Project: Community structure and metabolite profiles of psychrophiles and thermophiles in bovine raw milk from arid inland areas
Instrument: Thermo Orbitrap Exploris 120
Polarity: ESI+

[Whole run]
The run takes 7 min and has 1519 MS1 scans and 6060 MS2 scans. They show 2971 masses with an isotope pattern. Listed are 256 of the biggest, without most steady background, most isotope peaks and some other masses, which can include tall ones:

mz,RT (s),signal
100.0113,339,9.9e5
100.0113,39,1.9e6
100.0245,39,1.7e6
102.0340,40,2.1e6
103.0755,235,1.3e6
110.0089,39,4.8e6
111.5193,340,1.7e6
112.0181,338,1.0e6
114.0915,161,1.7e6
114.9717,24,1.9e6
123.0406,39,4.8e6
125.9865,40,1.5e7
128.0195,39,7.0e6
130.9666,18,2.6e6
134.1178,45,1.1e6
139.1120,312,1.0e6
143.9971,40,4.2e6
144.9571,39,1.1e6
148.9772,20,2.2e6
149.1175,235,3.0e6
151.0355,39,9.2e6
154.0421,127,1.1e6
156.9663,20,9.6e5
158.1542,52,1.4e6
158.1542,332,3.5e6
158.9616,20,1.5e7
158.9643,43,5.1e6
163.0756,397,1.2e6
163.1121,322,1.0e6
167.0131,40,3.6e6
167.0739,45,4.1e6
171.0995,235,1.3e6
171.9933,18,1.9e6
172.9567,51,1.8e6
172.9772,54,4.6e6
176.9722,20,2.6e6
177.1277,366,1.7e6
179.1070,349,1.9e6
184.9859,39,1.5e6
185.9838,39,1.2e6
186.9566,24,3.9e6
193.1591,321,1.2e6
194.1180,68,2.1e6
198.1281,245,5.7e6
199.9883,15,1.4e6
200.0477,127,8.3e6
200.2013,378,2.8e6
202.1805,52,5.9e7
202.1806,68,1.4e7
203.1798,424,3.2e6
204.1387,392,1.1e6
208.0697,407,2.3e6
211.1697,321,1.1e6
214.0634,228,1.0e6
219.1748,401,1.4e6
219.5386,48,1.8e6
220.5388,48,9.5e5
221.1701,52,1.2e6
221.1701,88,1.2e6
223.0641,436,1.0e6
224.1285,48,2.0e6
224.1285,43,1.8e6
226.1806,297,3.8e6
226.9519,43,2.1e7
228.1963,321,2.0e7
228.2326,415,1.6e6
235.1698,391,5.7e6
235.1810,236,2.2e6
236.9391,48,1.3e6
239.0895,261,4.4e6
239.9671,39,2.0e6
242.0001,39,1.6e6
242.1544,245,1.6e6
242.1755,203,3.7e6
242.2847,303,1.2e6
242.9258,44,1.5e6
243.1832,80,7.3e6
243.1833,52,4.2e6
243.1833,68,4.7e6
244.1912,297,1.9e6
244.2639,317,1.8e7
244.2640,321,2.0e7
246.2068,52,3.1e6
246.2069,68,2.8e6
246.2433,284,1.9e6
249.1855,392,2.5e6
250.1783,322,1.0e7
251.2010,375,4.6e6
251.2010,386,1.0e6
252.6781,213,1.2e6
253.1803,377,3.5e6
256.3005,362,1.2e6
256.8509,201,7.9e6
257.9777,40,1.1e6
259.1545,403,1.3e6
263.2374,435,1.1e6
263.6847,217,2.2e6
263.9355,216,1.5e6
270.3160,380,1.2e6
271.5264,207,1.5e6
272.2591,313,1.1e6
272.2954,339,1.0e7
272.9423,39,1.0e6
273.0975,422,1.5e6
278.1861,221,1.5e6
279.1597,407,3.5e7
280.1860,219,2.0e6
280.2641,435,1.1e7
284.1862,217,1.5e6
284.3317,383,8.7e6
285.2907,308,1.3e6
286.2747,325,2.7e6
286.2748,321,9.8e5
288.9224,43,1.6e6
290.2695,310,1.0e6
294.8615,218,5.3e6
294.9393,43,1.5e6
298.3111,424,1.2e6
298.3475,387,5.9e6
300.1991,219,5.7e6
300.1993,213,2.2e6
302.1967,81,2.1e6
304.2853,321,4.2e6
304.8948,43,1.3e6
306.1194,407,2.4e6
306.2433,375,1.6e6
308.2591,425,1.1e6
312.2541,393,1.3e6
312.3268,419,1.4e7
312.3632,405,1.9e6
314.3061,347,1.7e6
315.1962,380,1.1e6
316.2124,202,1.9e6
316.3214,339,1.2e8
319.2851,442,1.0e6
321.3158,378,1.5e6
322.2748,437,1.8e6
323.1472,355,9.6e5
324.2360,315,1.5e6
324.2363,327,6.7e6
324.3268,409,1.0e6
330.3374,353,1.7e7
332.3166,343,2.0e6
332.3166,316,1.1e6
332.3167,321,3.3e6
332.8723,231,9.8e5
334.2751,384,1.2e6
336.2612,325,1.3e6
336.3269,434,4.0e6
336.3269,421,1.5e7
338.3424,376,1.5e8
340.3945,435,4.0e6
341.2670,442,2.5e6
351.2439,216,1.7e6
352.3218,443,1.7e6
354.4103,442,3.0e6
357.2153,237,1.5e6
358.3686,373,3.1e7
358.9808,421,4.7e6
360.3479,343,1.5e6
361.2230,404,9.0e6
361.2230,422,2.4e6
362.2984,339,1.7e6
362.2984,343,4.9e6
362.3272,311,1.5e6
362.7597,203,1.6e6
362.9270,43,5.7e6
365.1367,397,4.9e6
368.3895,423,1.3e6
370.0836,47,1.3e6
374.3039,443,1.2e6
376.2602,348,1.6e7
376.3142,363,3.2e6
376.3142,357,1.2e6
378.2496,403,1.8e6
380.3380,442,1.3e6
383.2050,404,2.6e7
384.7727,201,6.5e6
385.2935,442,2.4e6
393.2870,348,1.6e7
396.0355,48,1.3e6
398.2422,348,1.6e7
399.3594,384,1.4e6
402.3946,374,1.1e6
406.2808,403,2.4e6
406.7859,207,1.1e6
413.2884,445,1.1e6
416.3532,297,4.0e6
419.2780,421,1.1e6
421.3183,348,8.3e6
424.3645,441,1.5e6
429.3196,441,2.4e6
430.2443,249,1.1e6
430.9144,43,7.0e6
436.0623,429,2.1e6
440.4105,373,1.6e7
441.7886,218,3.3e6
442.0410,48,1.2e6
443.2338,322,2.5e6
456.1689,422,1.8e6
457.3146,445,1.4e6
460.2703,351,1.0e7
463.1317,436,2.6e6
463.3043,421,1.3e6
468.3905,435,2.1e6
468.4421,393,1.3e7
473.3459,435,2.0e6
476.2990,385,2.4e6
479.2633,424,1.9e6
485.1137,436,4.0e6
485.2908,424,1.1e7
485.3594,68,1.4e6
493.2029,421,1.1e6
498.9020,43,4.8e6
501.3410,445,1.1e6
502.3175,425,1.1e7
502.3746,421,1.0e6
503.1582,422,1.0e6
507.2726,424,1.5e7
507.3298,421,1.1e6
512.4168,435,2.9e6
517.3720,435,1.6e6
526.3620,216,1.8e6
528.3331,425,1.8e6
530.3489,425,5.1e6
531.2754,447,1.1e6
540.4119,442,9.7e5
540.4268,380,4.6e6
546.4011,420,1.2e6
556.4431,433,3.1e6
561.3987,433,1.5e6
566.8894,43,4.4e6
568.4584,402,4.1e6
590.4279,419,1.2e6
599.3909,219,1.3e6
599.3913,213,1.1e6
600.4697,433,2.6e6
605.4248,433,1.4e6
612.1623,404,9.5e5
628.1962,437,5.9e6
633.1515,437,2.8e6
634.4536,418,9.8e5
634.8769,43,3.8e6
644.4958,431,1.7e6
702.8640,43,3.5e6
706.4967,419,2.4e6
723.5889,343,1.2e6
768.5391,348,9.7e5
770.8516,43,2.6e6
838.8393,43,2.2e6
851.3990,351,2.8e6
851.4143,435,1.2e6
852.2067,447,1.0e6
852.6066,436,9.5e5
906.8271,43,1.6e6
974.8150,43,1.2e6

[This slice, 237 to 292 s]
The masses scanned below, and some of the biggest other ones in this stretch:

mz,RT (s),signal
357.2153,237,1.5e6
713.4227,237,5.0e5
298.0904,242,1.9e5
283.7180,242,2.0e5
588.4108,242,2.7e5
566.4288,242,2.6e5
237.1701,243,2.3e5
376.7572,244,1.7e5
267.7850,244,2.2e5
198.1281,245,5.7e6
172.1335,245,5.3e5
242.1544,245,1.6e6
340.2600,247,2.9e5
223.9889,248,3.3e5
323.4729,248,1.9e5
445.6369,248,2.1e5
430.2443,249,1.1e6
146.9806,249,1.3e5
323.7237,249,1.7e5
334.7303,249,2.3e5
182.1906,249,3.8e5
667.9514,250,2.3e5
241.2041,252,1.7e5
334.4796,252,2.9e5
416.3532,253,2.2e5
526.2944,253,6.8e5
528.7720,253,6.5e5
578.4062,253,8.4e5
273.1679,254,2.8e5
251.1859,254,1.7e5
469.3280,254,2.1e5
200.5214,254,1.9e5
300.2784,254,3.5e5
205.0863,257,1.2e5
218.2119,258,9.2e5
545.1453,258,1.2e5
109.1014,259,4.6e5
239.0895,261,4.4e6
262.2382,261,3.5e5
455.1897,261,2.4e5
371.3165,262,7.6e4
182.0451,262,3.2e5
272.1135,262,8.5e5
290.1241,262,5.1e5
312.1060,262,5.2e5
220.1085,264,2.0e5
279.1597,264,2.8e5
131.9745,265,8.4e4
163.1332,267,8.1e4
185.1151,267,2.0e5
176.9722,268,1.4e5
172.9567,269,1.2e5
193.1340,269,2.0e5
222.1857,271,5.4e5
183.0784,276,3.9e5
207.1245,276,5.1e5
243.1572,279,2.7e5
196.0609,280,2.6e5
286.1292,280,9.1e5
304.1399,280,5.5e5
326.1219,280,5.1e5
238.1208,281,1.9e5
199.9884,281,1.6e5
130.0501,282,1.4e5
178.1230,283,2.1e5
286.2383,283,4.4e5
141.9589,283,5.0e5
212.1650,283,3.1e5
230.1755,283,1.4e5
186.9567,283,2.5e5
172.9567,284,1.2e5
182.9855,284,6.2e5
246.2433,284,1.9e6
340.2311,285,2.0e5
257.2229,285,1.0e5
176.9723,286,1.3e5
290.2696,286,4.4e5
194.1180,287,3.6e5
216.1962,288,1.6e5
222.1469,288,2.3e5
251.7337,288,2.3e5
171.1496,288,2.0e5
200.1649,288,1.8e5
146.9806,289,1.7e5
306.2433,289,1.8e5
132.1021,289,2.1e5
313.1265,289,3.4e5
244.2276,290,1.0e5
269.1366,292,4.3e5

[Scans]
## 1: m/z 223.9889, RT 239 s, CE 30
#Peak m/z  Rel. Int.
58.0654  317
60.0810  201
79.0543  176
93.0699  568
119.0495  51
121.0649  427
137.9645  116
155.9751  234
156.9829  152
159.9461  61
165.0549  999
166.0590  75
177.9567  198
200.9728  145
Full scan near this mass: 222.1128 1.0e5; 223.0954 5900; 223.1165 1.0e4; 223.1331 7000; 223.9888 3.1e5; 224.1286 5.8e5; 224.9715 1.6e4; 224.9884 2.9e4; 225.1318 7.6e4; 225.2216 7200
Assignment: Not annotated. The spectrum may be mixed.

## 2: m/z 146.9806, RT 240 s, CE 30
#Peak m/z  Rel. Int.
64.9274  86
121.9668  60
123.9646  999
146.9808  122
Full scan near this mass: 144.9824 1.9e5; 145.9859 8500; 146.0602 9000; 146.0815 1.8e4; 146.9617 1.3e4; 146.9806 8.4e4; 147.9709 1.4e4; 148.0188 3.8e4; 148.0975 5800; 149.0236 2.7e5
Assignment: Likely inorganic or metal-containing ion. A better scan would help confirm this. (p = 0.78)

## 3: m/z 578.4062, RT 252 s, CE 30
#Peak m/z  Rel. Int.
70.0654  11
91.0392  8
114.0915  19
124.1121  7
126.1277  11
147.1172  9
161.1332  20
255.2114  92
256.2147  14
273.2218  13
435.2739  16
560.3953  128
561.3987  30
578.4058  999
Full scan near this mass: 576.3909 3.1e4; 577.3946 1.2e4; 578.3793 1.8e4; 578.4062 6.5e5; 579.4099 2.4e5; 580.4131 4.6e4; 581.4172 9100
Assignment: [M+H]+ of C33H55NO7; probably CC1CCC2(NC1)OC1CC3C4CCC5CC(OC6OC(CO)C(O)C(O)C6O)CCC5(C)C4CCC3(C)C1C2C or a near isomer. (p = 0.71). Class: Steroids and steroid derivatives.
Assigned peaks:
  70.0654: C4H8N+
  91.0392: C3H7O3+
  114.0915: C6H12NO+
  124.1121: C8H14N+
  126.1277: C8H16N+
  147.1172: C11H15+
  161.1332: C12H17+
  255.2114: C19H27+
  273.2218: C19H29O+
  435.2739: C25H39O6+
  560.3953: C33H54NO6+ (loss of H2O)
  578.4058: C33H56NO7+ precursor

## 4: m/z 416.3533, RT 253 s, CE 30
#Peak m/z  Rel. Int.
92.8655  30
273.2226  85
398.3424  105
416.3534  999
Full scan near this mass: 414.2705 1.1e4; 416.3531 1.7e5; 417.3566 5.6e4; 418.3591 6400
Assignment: [M+H]+ of C27H45NO2, probably Tomatidine, CC1CCC2(NC1)OC1CC3C4CCC5CC(O)CCC5(C)C4CCC3(C)C1C2C. (p = 0.76). Class: Steroids and steroid derivatives.
Chance of each structure for C27H45NO2 [M+H]+:
  Tomatidine, CC1CCC2(NC1)OC1CC3C4CCC5CC(O)CCC5(C)C4CCC3(C)C1C2C 76%
  something else 24%
Assigned peaks:
  273.2226: C19H29O+
  398.3424: C27H44NO+ (loss of H2O)
  416.3534: C27H46NO2+ precursor

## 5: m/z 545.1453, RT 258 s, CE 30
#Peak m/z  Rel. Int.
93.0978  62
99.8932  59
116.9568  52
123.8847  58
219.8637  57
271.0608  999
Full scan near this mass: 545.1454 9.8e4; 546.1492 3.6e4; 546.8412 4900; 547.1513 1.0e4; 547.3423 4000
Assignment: Tentative composition C30H25O10+. (p = 0.68).
Assigned peaks:
  271.0608: C15H11O5+

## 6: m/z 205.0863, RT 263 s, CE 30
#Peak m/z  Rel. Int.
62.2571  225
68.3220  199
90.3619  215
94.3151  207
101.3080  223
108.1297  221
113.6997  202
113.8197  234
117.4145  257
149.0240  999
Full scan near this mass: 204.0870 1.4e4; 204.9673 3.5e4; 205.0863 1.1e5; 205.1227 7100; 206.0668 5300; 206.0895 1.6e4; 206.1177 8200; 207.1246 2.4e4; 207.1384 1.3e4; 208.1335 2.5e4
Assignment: Ion formula C12H13O3+; adduct and structure open. A better scan would help confirm this. Much of the strong signal is not assigned to this ion.

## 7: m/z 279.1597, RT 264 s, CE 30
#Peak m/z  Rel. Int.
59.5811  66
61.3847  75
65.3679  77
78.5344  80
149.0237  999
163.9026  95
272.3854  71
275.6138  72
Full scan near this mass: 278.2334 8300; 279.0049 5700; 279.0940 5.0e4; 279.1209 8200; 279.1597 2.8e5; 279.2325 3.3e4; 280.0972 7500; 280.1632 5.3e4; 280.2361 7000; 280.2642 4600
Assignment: C16H23O4+; most likely C16H22O4 as [M+H]+. No structure assigned. (p = 0.83). Class: Benzene and substituted derivatives. A better scan would help confirm this.
Assigned peaks:
  149.0237: C8H5O3+

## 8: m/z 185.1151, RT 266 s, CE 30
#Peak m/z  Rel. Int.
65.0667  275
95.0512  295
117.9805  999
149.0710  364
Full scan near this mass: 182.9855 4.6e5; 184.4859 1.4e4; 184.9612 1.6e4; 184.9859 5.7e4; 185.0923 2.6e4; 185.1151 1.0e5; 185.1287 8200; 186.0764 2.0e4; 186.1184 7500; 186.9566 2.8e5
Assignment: Tentative composition C8H18NaO3+. Another ion of the same compound would help confirm this. Much of the strong signal is not assigned to this ion. The spectrum may be mixed.

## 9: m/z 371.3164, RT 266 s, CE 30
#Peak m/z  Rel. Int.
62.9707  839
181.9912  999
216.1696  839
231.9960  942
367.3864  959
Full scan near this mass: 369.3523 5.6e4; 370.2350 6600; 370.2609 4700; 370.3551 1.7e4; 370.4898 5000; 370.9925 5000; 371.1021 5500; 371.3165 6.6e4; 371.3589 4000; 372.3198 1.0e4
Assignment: Ion formula C22H43O4+; adduct and structure open. A better scan would help confirm this. Much of the strong signal is not assigned to this ion.

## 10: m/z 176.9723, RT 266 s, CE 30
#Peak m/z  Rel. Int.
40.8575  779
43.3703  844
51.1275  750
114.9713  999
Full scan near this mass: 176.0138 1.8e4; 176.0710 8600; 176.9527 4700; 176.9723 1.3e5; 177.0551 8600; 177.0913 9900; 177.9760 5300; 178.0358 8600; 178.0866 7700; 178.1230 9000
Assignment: Likely inorganic or metal-containing ion. A better scan would help confirm this. (p = 0.78)

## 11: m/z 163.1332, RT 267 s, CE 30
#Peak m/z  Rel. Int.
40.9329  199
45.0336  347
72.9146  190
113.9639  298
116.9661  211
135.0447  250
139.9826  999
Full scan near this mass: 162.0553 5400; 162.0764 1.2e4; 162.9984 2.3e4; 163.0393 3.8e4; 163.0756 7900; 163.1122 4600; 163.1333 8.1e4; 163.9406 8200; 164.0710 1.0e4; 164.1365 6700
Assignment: Tentative composition C8H19O3+. Much of the strong signal is not assigned to this ion.

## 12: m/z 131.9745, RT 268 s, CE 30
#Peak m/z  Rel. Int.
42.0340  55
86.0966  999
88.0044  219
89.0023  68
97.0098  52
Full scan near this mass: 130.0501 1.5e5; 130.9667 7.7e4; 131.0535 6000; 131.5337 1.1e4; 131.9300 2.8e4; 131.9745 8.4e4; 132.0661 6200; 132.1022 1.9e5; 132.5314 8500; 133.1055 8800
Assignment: Unknown. The spectrum may be mixed.

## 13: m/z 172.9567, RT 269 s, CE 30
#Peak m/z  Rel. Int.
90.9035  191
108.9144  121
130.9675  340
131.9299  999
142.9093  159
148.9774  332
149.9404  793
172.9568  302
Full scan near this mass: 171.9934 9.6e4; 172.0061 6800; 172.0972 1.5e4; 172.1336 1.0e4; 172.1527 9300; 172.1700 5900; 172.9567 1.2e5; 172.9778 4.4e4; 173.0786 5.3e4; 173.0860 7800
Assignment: Likely inorganic or metal-containing ion. (p = 0.80)

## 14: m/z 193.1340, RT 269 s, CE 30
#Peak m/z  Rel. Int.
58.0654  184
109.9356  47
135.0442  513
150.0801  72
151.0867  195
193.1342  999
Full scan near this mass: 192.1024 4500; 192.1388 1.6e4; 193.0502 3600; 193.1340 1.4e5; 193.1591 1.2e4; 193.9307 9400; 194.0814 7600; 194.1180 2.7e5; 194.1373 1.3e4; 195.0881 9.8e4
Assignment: Losses from the precursor: C3H6 to 151.0867. Low-mass fragments fit 151.0867 C8H11N2O+, 58.0654 C3H8N+.

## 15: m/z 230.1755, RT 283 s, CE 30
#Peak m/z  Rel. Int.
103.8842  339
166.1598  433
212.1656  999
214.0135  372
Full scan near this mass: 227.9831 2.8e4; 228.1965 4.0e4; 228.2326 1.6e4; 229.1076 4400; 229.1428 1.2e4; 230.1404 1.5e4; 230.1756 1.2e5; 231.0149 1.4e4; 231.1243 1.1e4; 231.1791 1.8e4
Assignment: Ion formula C12H24NO3+; adduct and structure open. (p = 0.99).
Chance of each structure for C12H23NO3 [M+H]+:
  O=C(O)CCCCCCCN1CCOCC1 (in silico) 7%
  7-butyl-1,2,3,5,6,7,8,8a-octahydroindolizine-1,2,8-triol, CCCCC1CCN2CC(O)C(O)C2C1O 4%
  something else 89%
Assigned peaks:
  166.1598: C11H20N+ (loss of CH2O2 + H2O)
  212.1656: C12H22NO2+ (loss of H2O)

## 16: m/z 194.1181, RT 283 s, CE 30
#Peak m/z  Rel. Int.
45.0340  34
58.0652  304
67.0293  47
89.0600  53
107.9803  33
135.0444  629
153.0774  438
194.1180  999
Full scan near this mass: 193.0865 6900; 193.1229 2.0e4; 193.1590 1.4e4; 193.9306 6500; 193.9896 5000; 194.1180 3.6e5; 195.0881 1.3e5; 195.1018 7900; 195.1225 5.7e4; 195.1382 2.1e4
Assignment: Tentative composition C11H16NO2+. (p = 0.87).
Chance of each structure for C11H15NO2 [M+H]+:
  1,3-Benzodioxolylbutanamine, CCC(N)Cc1ccc2c(c1)OCO2 20%
  something else 80%
Assigned peaks:
  45.0340: C2H5O+
  58.0652: C3H8N+
  135.0444: C8H7O2+ (loss of C3H9N)
  194.1180: C11H16NO2+ precursor

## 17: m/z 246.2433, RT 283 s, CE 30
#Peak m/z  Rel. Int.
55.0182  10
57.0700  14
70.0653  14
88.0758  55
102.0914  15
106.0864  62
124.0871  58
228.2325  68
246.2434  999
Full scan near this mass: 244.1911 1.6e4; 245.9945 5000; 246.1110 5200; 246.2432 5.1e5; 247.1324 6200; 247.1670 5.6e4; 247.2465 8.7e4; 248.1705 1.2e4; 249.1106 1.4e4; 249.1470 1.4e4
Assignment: Ion formula C14H32NO2+; adduct and structure open. (p = 1.00). Class: Fatty Acyls.
Assigned peaks:
  55.0182: C3H3O+
  57.0700: C4H9+
  228.2325: C14H30NO+ (loss of H2O)
  246.2434: C14H32NO2+ precursor

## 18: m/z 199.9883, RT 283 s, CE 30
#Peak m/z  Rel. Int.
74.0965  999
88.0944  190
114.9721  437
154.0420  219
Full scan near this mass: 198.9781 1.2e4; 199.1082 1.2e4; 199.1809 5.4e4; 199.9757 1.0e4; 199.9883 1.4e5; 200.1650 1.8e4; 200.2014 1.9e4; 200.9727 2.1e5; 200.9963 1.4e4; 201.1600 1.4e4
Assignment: Probably not a sample metabolite as such: iron adduct ion, FeC5H8N2O3+. A better scan would help confirm this. (p = 0.93)

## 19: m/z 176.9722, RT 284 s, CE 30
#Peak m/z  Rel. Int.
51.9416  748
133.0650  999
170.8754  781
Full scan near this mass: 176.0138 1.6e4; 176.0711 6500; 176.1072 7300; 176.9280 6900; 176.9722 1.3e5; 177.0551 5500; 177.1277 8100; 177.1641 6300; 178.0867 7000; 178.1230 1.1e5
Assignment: Likely inorganic or metal-containing ion. A better scan would help confirm this. (p = 0.78)

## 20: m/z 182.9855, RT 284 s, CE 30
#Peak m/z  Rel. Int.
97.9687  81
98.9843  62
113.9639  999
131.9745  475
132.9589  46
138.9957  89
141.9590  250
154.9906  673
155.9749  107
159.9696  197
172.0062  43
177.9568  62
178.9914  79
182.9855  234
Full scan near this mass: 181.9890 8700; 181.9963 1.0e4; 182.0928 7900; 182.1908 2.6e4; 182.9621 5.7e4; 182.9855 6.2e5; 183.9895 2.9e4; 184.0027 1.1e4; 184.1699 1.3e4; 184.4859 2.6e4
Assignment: Likely inorganic or metal-containing ion. (p = 0.80)

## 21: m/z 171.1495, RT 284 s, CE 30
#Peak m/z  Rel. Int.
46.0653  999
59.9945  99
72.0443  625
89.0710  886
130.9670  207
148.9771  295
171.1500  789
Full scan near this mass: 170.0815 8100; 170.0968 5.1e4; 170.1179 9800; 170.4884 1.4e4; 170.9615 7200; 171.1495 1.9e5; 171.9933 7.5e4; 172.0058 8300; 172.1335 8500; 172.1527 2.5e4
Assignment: [M+H]+ of C9H18N2O, probably 3-Cyclohexyl-1,1-dimethylurea, CN(C)C(=O)NC1CCCCC1. (p = 0.88). Class: Organic carbonic acids and derivatives.
Chance of each structure for C9H18N2O [M+H]+:
  3-Cyclohexyl-1,1-dimethylurea, CN(C)C(=O)NC1CCCCC1 88%
  something else 12%
Assigned peaks:
  46.0653: C2H8N+
  72.0443: C3H6NO+ (loss of C6H13N)
  89.0710: C3H9N2O+ (loss of C6H10)
  171.1500: C9H19N2O+ precursor

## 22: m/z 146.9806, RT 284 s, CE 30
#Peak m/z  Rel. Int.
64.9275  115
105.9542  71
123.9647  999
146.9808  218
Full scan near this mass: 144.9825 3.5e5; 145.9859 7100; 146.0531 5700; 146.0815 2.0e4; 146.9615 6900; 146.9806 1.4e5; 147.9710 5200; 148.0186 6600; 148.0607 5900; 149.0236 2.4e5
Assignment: Probably not a sample metabolite as such: magnesium adduct ion, MgC2H4N2O2Cl+. (p = 0.69)

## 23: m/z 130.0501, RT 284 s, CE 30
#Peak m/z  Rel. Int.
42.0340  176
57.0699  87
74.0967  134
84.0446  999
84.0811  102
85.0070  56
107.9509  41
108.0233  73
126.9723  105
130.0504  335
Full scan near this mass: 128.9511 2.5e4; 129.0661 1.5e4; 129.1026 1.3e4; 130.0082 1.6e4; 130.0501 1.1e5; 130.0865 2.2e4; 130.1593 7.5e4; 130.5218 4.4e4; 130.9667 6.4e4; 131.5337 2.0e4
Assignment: [M+H]+ of C5H7NO3, probably Pyroglutamic acid, O=C1CCC(C(=O)O)N1. (p = 0.73) Class: Carboxylic acids and derivatives. The spectrum may be mixed.
Chance of each structure for C5H7NO3 [M+H]+:
  Pyroglutamic acid, O=C1CCC(C(=O)O)N1 73%
  something else 27%
Assigned peaks:
  42.0340: C2H4N+ (loss of C3H4O3)
  84.0446: C4H6NO+ (loss of CH2O2)
  130.0504: C5H8NO3+ precursor

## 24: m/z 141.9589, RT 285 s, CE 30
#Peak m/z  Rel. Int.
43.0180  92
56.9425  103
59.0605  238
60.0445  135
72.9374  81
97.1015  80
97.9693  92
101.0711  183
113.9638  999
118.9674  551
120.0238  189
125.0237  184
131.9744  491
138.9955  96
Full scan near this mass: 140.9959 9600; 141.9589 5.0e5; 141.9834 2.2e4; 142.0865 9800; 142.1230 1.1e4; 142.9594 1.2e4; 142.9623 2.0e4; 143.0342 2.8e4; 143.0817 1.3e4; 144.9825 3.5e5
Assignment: Likely inorganic or metal-containing ion. (p = 0.80)

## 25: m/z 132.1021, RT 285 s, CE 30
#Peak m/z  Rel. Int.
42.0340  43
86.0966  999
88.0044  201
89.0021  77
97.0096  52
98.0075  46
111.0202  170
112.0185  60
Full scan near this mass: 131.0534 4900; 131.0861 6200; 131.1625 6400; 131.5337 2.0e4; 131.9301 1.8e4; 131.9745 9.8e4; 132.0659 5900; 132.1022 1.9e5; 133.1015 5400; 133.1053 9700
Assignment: C6H14NO2+; most likely C6H13NO2 as [M+H]+. No structure assigned. (p = 0.93). Class: Carboxylic acids and derivatives. A better scan would help confirm this.
Chance of each structure for C6H13NO2 [M+H]+:
  Leucine, CC(C)CC(N)C(=O)O 12%
  Isoleucine, CCC(C)C(N)C(=O)O 6%
  Norleucine, CCCCC(N)C(=O)O 4%
  something else 78%
Assigned peaks:
  42.0340: C2H4N+ (loss of C4H10O2)
  86.0966: C5H12N+ (loss of CH2O2)

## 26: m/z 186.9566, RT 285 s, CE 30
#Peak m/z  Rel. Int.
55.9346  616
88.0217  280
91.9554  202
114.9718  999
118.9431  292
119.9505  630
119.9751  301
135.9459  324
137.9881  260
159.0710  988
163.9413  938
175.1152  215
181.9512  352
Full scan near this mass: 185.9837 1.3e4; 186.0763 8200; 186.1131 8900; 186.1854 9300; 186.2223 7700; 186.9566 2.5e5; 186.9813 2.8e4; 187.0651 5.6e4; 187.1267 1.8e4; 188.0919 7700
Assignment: Likely inorganic or metal-containing ion. (p = 0.80)

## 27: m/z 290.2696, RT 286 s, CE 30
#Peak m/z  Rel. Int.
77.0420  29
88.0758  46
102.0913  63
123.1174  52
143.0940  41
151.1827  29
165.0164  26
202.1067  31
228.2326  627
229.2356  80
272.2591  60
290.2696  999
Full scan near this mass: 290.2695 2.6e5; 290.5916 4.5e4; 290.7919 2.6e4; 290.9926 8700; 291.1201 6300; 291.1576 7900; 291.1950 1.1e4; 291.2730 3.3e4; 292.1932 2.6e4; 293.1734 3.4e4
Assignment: C16H36NO3+; most likely C16H35NO3 as [M+H]+. No structure assigned. (p = 0.78).
Chance of each structure for C16H35NO3 [M+H]+:
  N,N-bis(2-hydroxyethyl)dodecan-1-amine oxide, CCCCCCCCCCCC[N+]([O-])(CCO)CCO 23%
  2-[decyl-[2-(2-hydroxyethoxy)ethyl]amino]ethanol, CCCCCCCCCCN(CCO)CCOCCO 21%
  1-[bis(2-hydroxyethyl)amino]dodecan-2-ol, CCCCCCCCCCC(O)CN(CCO)CCO 5%
  something else 51%
Assigned peaks:
  88.0758: C4H10NO+
  102.0913: C5H12NO+
  123.1174: C9H15+
  228.2326: C14H30NO+ (loss of C2H6O2)
  272.2591: C16H34NO2+ (loss of H2O)
  290.2696: C16H36NO3+ precursor

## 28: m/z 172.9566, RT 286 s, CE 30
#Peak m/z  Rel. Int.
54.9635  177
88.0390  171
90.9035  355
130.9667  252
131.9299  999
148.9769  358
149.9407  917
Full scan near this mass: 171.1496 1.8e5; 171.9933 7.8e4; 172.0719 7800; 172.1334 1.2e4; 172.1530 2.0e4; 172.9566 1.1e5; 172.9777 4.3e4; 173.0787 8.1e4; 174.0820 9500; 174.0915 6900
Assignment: Likely inorganic or metal-containing ion. (p = 0.80) The spectrum may be mixed.

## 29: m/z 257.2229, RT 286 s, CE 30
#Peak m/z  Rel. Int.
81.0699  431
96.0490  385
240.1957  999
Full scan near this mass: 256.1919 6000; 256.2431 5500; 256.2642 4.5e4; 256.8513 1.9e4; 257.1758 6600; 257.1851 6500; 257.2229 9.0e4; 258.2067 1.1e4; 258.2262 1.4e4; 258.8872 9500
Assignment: Ion formula C14H29N2O2+; adduct and structure open. (p = 0.93).
Assigned peaks:
  81.0699: C6H9+
  240.1957: C14H26NO2+ (loss of NH3)

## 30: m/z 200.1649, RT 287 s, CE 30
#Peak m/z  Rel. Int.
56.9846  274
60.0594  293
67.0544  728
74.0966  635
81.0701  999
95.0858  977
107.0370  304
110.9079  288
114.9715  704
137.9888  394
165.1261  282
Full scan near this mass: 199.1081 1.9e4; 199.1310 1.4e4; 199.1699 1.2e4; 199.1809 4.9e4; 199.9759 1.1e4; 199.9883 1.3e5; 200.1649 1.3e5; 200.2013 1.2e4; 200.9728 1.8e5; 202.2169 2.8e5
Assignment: Ion formula C11H22NO2+; adduct and structure open. (p = 1.00).
Assigned peaks:
  67.0544: C5H7+
  81.0701: C6H9+
  95.0858: C7H11+

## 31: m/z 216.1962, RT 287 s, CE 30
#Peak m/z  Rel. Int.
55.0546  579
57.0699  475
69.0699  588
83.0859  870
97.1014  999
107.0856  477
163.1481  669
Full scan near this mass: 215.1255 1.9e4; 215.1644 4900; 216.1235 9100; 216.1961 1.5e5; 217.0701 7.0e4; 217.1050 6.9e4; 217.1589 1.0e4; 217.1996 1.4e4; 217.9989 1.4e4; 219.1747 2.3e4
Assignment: Ion formula C12H26NO2+; adduct and structure open. (p = 1.00).
Assigned peaks:
  55.0546: C4H7+
  57.0699: C4H9+
  69.0699: C5H9+
  83.0859: C6H11+
  97.1014: C7H13+
  107.0856: C8H11+
  163.1481: C12H19+ (loss of 2 H2O + NH3)

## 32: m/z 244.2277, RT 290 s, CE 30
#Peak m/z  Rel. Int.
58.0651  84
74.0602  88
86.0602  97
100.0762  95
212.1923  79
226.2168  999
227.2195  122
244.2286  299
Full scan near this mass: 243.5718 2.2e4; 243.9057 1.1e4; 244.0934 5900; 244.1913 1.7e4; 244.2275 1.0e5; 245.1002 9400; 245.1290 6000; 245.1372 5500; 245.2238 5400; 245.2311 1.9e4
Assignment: C14H30NO2+; most likely C14H29NO2 as [M+H]+. No structure assigned. (p = 0.94).
Assigned peaks:
  58.0651: C3H8N+
  74.0602: C3H8NO+
  86.0602: C4H8NO+
  100.0762: C5H10NO+
  226.2168: C14H28NO+ (loss of H2O)
  244.2286: C14H30NO2+ precursor

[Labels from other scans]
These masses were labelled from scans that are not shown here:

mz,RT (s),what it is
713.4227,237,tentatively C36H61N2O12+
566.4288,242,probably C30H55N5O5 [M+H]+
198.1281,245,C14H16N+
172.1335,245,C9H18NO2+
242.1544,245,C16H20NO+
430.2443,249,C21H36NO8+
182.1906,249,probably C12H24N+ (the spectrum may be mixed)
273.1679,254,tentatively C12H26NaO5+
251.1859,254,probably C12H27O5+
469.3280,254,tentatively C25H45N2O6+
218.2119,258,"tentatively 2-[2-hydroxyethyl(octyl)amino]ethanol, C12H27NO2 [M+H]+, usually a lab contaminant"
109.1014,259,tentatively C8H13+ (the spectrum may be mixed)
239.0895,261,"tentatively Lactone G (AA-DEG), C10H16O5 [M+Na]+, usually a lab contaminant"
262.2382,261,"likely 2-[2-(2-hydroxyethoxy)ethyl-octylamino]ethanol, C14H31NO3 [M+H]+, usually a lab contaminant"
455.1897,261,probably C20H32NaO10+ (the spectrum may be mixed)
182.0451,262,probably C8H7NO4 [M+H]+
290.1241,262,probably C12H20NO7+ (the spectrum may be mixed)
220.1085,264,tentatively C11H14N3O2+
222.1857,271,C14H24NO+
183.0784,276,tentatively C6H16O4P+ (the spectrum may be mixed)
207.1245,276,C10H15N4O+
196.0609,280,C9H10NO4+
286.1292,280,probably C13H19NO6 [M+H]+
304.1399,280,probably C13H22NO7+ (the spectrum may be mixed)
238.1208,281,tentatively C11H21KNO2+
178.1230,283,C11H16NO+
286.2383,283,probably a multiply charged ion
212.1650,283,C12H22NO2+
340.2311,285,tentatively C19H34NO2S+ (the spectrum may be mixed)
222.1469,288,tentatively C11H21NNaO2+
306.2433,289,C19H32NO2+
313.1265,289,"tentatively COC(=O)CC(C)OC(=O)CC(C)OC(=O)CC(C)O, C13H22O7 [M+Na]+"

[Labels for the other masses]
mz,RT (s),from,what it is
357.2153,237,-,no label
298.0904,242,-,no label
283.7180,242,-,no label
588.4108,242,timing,probably [M+Na]+ of the molecule that gives 566.4288 (C30H55N5O5)
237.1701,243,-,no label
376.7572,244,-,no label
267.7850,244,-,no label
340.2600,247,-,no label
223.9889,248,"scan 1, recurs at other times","no label (perhaps background, or a peak's tail)"
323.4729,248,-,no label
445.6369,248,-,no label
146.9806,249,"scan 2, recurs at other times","probably an inorganic or metal-containing ion (perhaps background, or a peak's tail)"
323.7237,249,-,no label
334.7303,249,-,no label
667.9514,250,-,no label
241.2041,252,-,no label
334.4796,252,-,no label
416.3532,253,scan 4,"likely Tomatidine, C27H45NO2 [M+H]+"
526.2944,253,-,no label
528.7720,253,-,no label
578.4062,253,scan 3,"likely CC1CCC2(NC1)OC1CC3C4CCC5CC(OC6OC(CO)C(O)C(O)C6O)CCC5(C)C4CCC3(C)C1C2C or an isomer, C33H55NO7 [M+H]+"
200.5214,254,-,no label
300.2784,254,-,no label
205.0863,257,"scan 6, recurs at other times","probably C12H13O3+ (the spectrum may be mixed) (perhaps background, or a peak's tail)"
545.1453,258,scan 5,tentatively C30H25O10+
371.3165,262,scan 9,probably C22H43O4+ (the spectrum may be mixed)
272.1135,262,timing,probably [M+H-H2O]+ of the molecule that gives 290.1241 (C12H19NO7)
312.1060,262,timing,probably [M+Na]+ of the molecule that gives 290.1241 (C12H19NO7)
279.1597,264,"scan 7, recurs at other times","probably C16H22O4 [M+H]+ (perhaps background, or a peak's tail)"
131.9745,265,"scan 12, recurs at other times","no label (perhaps background, or a peak's tail)"
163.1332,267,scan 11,tentatively C8H19O3+ (the spectrum may be mixed)
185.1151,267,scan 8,tentatively C8H18NaO3+ (the spectrum may be mixed)
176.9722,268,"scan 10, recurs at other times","probably an inorganic or metal-containing ion (perhaps background, or a peak's tail)"
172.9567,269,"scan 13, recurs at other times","probably an inorganic or metal-containing ion (perhaps background, or a peak's tail)"
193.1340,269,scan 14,no label
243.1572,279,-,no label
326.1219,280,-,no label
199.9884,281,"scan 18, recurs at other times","probably an iron adduct ion (perhaps background, or a peak's tail)"
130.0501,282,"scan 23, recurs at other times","likely Pyroglutamic acid, C5H7NO3 [M+H]+ (the spectrum may be mixed) (perhaps background, or a peak's tail)"
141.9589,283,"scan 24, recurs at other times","probably an inorganic or metal-containing ion (perhaps background, or a peak's tail)"
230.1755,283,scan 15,C12H24NO3+
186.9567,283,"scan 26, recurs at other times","probably an inorganic or metal-containing ion (perhaps background, or a peak's tail)"
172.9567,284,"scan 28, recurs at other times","probably an inorganic or metal-containing ion (perhaps background, or a peak's tail)"
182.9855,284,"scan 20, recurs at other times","probably an inorganic or metal-containing ion (perhaps background, or a peak's tail)"
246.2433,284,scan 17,C14H32NO2+
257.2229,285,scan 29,C14H29N2O2+
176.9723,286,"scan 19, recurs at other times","probably an inorganic or metal-containing ion (perhaps background, or a peak's tail)"
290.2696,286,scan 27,probably C16H35NO3 [M+H]+
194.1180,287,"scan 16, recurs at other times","tentatively C11H16NO2+ (perhaps background, or a peak's tail)"
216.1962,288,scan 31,C12H26NO2+
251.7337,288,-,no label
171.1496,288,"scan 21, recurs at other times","likely 3-Cyclohexyl-1,1-dimethylurea, C9H18N2O [M+H]+ (perhaps background, or a peak's tail)"
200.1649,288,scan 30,C11H22NO2+
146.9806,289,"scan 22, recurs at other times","probably a magnesium adduct ion (perhaps background, or a peak's tail)"
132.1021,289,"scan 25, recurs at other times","probably C6H13NO2 [M+H]+ (perhaps background, or a peak's tail)"
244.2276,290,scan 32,probably C14H29NO2 [M+H]+
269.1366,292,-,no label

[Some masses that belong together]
- At 242 s, 2 masses probably come from one molecule, C30H55N5O5: 566.4288 [M+H]+ and 588.4108 [M+Na]+.
- At 262 s, 3 masses probably come from one molecule, C12H19NO7: 290.1241 [M+H]+, 312.1060 [M+Na]+ and 272.1135 [M+H-H2O]+.